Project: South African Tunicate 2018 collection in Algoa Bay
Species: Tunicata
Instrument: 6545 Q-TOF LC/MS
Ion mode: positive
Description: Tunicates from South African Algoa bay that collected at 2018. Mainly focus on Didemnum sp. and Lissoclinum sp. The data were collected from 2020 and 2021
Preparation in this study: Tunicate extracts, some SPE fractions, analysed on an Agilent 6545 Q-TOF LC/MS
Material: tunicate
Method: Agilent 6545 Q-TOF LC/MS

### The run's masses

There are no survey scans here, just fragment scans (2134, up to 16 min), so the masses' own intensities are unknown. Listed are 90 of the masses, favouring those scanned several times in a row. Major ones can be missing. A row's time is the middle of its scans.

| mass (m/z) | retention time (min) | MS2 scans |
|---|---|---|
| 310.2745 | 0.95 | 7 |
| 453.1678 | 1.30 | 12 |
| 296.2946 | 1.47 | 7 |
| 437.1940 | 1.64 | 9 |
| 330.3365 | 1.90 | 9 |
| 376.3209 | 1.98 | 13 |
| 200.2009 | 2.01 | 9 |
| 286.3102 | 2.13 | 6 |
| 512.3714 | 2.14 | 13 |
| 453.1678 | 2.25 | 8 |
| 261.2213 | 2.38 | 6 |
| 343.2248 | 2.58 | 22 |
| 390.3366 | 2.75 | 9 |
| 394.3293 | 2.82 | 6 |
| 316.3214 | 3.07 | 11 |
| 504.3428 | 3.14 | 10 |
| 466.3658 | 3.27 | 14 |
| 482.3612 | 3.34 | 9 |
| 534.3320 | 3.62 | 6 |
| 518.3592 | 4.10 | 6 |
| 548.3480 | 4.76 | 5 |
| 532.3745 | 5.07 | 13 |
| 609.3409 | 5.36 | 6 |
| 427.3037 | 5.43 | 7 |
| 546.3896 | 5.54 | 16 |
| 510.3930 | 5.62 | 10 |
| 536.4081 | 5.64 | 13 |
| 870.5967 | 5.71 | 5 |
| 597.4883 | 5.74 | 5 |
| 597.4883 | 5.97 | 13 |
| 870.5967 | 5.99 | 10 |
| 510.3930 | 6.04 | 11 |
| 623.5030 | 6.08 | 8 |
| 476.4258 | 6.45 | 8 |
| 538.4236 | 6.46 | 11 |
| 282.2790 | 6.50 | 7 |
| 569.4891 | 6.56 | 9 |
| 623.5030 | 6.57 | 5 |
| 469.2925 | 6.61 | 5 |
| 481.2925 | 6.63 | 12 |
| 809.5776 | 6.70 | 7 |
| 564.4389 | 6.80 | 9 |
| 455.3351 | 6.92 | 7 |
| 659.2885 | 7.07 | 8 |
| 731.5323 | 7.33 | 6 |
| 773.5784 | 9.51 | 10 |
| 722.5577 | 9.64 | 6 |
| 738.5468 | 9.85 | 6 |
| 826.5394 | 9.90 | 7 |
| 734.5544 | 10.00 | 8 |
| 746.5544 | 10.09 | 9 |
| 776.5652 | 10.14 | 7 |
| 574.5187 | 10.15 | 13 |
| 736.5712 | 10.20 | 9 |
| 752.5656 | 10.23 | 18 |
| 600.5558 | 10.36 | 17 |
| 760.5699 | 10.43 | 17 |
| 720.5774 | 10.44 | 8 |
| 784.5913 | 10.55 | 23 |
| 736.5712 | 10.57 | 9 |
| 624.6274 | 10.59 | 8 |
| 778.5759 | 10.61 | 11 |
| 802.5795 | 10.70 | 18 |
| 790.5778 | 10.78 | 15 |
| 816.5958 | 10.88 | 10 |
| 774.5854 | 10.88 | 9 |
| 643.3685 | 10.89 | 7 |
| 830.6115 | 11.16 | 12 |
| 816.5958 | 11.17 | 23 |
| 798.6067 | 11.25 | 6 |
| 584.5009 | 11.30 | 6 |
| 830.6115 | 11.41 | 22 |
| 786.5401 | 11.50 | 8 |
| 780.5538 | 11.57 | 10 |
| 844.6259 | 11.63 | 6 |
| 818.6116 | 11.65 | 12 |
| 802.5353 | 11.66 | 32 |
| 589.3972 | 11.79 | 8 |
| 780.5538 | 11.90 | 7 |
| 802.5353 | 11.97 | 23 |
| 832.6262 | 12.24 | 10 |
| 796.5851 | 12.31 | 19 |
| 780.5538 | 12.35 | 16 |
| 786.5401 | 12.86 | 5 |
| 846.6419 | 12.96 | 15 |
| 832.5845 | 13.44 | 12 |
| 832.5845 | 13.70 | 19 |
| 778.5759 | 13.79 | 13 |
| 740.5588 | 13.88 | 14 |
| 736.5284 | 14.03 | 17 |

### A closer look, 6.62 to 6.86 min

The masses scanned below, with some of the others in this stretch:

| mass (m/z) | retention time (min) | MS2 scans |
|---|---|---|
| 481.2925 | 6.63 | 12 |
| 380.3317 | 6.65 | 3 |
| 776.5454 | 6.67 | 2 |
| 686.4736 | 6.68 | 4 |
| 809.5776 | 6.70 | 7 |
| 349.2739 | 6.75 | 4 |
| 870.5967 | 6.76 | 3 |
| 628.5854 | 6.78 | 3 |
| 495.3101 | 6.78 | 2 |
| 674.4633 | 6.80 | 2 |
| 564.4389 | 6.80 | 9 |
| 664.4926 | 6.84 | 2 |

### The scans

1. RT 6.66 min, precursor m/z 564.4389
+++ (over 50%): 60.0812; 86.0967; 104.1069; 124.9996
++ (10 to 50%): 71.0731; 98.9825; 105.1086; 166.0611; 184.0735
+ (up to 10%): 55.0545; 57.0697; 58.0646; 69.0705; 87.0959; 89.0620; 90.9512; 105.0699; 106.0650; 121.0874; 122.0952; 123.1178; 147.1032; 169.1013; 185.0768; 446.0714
Probably LPC O-22:1, C30H62NO6P, as [M+H]+. A better scan would help confirm this. Estimated probability 0.70.
Annotated peaks: 55.0545 C4H7+; 57.0697 C4H9+; 58.0646 C3H8N+; 60.0812 C3H10N+; 69.0705 C5H9+; 86.0967 C5H12N+; 104.1069 C5H14NO+; 105.0699 C8H9+; 106.0650 C7H8N+; 124.9996 C2H6O4P+; 169.1013 C13H13+

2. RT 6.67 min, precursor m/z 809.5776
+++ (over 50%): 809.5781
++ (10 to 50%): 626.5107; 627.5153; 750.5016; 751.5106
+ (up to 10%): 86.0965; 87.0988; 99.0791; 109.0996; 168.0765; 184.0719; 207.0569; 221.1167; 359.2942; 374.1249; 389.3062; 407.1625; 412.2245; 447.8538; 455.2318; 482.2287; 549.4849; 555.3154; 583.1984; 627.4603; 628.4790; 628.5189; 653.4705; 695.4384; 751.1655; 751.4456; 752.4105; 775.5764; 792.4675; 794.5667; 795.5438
Losses from the precursor: C3H9N to 750.5016. Fragments with one fitting formula: 168.0765 C7H10N3O2+, 86.0965 C5H12N+.

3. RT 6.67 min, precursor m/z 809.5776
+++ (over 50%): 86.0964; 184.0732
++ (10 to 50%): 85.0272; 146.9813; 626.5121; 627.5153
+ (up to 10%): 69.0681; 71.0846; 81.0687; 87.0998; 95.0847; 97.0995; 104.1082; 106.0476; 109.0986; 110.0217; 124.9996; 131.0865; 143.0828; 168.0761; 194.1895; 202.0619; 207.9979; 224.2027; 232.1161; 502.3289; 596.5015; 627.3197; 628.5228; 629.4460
Ion formula probably C45H82N2O8P+. Estimated probability 0.58.
Annotated peaks: 71.0846 C5H11+; 86.0964 C5H12N+; 95.0847 C7H11+; 124.9996 C2H6O4P+; 194.1895 C13H24N+; 202.0619 C8H13NO3P+; 502.3289 C26H49NO6P+; 627.5153 C44H67O2+

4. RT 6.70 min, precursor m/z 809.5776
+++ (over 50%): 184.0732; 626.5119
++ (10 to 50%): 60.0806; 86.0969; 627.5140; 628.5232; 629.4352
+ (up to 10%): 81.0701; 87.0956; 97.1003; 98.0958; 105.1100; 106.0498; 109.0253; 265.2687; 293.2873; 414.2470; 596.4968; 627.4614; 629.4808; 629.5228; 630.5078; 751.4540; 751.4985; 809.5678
Fragments with one fitting formula: 98.0958 C6H12N+, 86.0969 C5H12N+, 81.0701 C6H9+, 60.0806 C3H10N+.

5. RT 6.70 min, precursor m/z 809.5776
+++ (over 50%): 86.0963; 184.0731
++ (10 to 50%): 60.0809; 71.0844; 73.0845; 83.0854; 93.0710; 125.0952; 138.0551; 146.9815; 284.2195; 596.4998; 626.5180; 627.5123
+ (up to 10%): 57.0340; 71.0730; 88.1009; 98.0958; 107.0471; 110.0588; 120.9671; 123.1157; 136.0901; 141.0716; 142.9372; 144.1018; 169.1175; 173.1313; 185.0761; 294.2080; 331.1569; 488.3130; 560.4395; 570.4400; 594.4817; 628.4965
Fragments with one fitting formula: 138.0551 C7H8NO2+, 98.0958 C6H12N+, 86.0963 C5H12N+, 83.0854 C6H11+, 60.0809 C3H10N+, 57.0340 C3H5O+.

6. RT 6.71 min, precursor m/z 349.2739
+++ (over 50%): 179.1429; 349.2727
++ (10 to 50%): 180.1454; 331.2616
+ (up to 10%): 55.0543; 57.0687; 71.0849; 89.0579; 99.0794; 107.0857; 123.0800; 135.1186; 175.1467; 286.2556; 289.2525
Likely formula C22H36O3 ([M+H]+, ion C22H37O3+). Estimated probability 0.72.
Annotated peaks: 55.0543 C4H7+; 71.0849 C5H11+; 99.0794 C6H11O+; 107.0857 C8H11+; 123.0800 C8H11O+; 179.1429 C12H19O+ (C10H18O2 lost); 289.2525 C20H33O+ (C2H4O2 lost); 331.2616 C22H35O2+ (H2O lost); 349.2727 C22H37O3+ (precursor)
Chance of each structure for C22H36O3 [M+H]+: 0.08 12,15-Epoxy-13,14-dimethyleicosa-10,12,14-trienoic acid, CCCCCc1oc(C=CCCCCCCCCC(=O)O)c(C)c1C; 0.06 13-(5-pentylfuran-2-yl)tridec-8-enoic acid, CCCCCc1ccc(CCCCC=CCCCCCCC(=O)O)o1; 0.86 not listed

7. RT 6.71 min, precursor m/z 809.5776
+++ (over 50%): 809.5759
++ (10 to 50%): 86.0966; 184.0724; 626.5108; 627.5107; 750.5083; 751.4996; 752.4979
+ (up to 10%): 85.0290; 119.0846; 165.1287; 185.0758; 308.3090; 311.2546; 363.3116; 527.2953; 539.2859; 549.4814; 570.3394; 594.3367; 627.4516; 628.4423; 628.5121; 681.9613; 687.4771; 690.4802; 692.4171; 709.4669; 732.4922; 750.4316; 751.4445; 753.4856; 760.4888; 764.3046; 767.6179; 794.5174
Fragments with one fitting formula: 119.0846 C9H11+, 86.0966 C5H12N+, 85.0290 C4H5O2+.

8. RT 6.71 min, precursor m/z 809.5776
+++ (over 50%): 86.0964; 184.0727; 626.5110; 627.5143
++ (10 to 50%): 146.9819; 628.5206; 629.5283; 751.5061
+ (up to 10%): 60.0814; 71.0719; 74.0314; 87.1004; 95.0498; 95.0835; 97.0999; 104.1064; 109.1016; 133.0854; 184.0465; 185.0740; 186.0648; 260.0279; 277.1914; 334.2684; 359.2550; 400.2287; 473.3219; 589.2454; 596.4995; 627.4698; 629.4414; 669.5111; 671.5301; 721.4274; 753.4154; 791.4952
Fragments with one fitting formula: 109.1016 C8H13+, 104.1064 C5H14NO+, 95.0498 C6H7O+, 86.0964 C5H12N+.

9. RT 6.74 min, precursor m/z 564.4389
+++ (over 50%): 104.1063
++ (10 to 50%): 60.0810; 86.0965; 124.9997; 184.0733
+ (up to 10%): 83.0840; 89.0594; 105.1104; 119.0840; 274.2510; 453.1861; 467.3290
Likely formula C30H62NO6P ([M+H]+, ion C30H63NO6P+). Estimated probability 0.91. Likely class: Glycerophospholipids.
Annotated peaks: 60.0810 C3H10N+; 86.0965 C5H12N+; 104.1063 C5H14NO+; 124.9997 C2H6O4P+

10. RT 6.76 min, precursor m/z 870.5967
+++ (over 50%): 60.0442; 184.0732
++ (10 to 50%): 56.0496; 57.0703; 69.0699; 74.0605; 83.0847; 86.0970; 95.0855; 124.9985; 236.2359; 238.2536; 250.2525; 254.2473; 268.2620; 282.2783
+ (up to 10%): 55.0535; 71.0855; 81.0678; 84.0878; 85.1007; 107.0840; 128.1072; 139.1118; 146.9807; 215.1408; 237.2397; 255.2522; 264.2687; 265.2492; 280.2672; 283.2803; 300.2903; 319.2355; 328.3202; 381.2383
Fragments with one fitting formula: 139.1118 C9H15O+, 128.1072 C7H14NO+, 95.0855 C7H11+, 86.0970 C5H12N+, 85.1007 C6H13+, 83.0847 C6H11+, 74.0605 C3H8NO+, 71.0855 C5H11+, 69.0699 C5H9+, 60.0442 C2H6NO+, 57.0703 C4H9+, 56.0496 C3H6N+, 55.0535 C4H7+.

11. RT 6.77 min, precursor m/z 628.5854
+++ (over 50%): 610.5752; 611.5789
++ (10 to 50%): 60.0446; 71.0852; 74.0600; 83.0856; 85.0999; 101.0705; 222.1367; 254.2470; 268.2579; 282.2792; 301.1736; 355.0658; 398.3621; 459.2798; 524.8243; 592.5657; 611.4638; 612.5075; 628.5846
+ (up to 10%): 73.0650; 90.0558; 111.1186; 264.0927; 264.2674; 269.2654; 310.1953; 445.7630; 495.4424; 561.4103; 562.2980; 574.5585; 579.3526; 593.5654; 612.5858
Tentatively the lipid Cer 38:0;O4 (C38H77NO5, [M+H]+). Estimated probability 0.69.
Annotated peaks: 60.0446 C2H6NO+; 71.0852 C5H11+; 73.0650 C4H9O+; 74.0600 C3H8NO+; 83.0856 C6H11+; 90.0558 C3H8NO2+; 254.2470 C16H32NO+; 264.2674 C18H34N+; 282.2792 C18H36NO+; 398.3621 C24H48NO3+; 574.5585 C38H72NO2+ (3 H2O lost); 592.5657 C38H74NO3+ (2 H2O lost); 610.5752 C38H76NO4+ (H2O lost); 628.5846 C38H78NO5+ (precursor)

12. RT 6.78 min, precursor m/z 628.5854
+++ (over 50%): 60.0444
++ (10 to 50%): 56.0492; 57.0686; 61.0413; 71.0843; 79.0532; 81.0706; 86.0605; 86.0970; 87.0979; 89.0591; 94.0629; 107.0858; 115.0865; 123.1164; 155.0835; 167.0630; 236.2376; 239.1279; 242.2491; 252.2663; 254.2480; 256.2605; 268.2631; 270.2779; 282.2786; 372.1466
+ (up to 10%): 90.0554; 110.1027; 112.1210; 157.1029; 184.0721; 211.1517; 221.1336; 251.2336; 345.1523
Fragments with one fitting formula: 123.1164 C9H15+, 115.0865 C5H11N2O+, 107.0858 C8H11+, 90.0554 C3H8NO2+, 89.0591 C4H9O2+, 86.0970 C5H12N+, 86.0605 C4H8NO+, 81.0706 C6H9+, 60.0444 C2H6NO+, 56.0492 C3H6N+.

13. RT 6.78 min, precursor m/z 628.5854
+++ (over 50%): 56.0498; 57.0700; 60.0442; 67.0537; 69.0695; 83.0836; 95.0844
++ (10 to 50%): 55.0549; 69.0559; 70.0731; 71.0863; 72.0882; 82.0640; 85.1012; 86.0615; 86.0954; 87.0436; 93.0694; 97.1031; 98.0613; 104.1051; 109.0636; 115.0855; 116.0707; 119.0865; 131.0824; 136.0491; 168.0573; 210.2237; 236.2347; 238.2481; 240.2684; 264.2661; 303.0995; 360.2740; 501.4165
Ion formula probably C38H78NO5+.

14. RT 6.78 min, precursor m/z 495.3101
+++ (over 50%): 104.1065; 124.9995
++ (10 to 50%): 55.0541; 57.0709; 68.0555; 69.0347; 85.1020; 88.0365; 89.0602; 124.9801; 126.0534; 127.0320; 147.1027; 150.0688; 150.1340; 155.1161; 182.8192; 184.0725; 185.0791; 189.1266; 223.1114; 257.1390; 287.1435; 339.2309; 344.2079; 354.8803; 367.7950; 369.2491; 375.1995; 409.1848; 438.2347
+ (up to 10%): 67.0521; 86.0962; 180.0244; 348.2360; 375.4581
Fragments with one fitting formula: 104.1065 C5H14NO+, 89.0602 C4H9O2+, 86.0962 C5H12N+, 85.1020 C6H13+, 55.0541 C4H7+.

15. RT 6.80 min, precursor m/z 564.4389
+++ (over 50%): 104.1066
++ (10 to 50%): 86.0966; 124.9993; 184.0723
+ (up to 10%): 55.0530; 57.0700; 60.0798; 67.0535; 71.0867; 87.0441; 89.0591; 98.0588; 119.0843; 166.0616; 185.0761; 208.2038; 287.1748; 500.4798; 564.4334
Likely formula C30H62NO6P ([M+H]+, ion C30H63NO6P+). Estimated probability 0.88.
Annotated peaks: 57.0700 C4H9+; 60.0798 C3H10N+; 67.0535 C5H7+; 86.0966 C5H12N+; 87.0441 C4H7O2+; 104.1066 C5H14NO+; 124.9993 C2H6O4P+; 564.4334 C30H63NO6P+ (precursor)

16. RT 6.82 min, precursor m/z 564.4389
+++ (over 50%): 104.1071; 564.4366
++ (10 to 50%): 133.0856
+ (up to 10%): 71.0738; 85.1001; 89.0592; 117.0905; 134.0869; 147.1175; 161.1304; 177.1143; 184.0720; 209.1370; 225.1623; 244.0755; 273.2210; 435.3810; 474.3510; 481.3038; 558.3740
Probably LPC O-22:1, C30H62NO6P, as [M+H]+. Estimated probability 0.73.
Annotated peaks: 104.1071 C5H14NO+; 117.0905 C6H13O2+; 147.1175 C11H15+; 225.1623 C10H26O3P+; 273.2210 C19H29O+; 435.3810 C28H51O3+; 564.4366 C30H63NO6P+ (precursor)

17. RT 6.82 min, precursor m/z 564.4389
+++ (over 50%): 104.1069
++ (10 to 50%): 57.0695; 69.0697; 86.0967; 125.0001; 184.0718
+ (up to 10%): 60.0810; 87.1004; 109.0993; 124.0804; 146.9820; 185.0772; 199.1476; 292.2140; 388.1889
Probably LPC O-22:1, C30H62NO6P, as [M+H]+. Estimated probability 0.84.
Annotated peaks: 57.0695 C4H9+; 60.0810 C3H10N+; 69.0697 C5H9+; 86.0967 C5H12N+; 104.1069 C5H14NO+; 125.0001 C2H6O4P+; 199.1476 C15H19+

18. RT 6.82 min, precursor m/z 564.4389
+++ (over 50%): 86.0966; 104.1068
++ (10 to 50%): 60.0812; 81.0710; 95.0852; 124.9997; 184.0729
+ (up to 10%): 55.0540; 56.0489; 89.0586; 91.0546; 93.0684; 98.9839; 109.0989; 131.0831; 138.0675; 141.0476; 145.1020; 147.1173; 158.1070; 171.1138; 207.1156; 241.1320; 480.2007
Likely formula C30H62NO6P ([M+H]+, ion C30H63NO6P+). Estimated probability 0.90.
Annotated peaks: 55.0540 C4H7+; 56.0489 C3H6N+; 60.0812 C3H10N+; 86.0966 C5H12N+; 91.0546 C7H7+; 95.0852 C7H11+; 98.9839 H4O4P+; 104.1068 C5H14NO+; 124.9997 C2H6O4P+; 145.1020 C11H13+; 147.1173 C11H15+; 207.1156 C16H15+

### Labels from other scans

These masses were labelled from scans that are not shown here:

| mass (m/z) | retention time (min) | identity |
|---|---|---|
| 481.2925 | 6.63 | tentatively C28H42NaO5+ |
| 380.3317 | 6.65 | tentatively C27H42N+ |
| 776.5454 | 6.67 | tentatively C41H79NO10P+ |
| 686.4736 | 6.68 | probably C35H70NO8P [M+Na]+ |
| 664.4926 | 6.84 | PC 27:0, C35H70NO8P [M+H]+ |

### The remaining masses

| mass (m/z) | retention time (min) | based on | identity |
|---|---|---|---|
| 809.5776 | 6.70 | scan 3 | tentatively C45H82N2O8P+ |
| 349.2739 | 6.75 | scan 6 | probably C22H36O3 [M+H]+ |
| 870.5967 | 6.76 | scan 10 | unknown |
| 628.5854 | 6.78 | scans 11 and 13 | tentatively Cer 38:0;O4, C38H77NO5 [M+H]+ |
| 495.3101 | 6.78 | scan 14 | unknown |
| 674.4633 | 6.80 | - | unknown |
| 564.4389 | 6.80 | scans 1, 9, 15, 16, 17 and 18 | likely LPC O-22:1, C30H62NO6P [M+H]+ |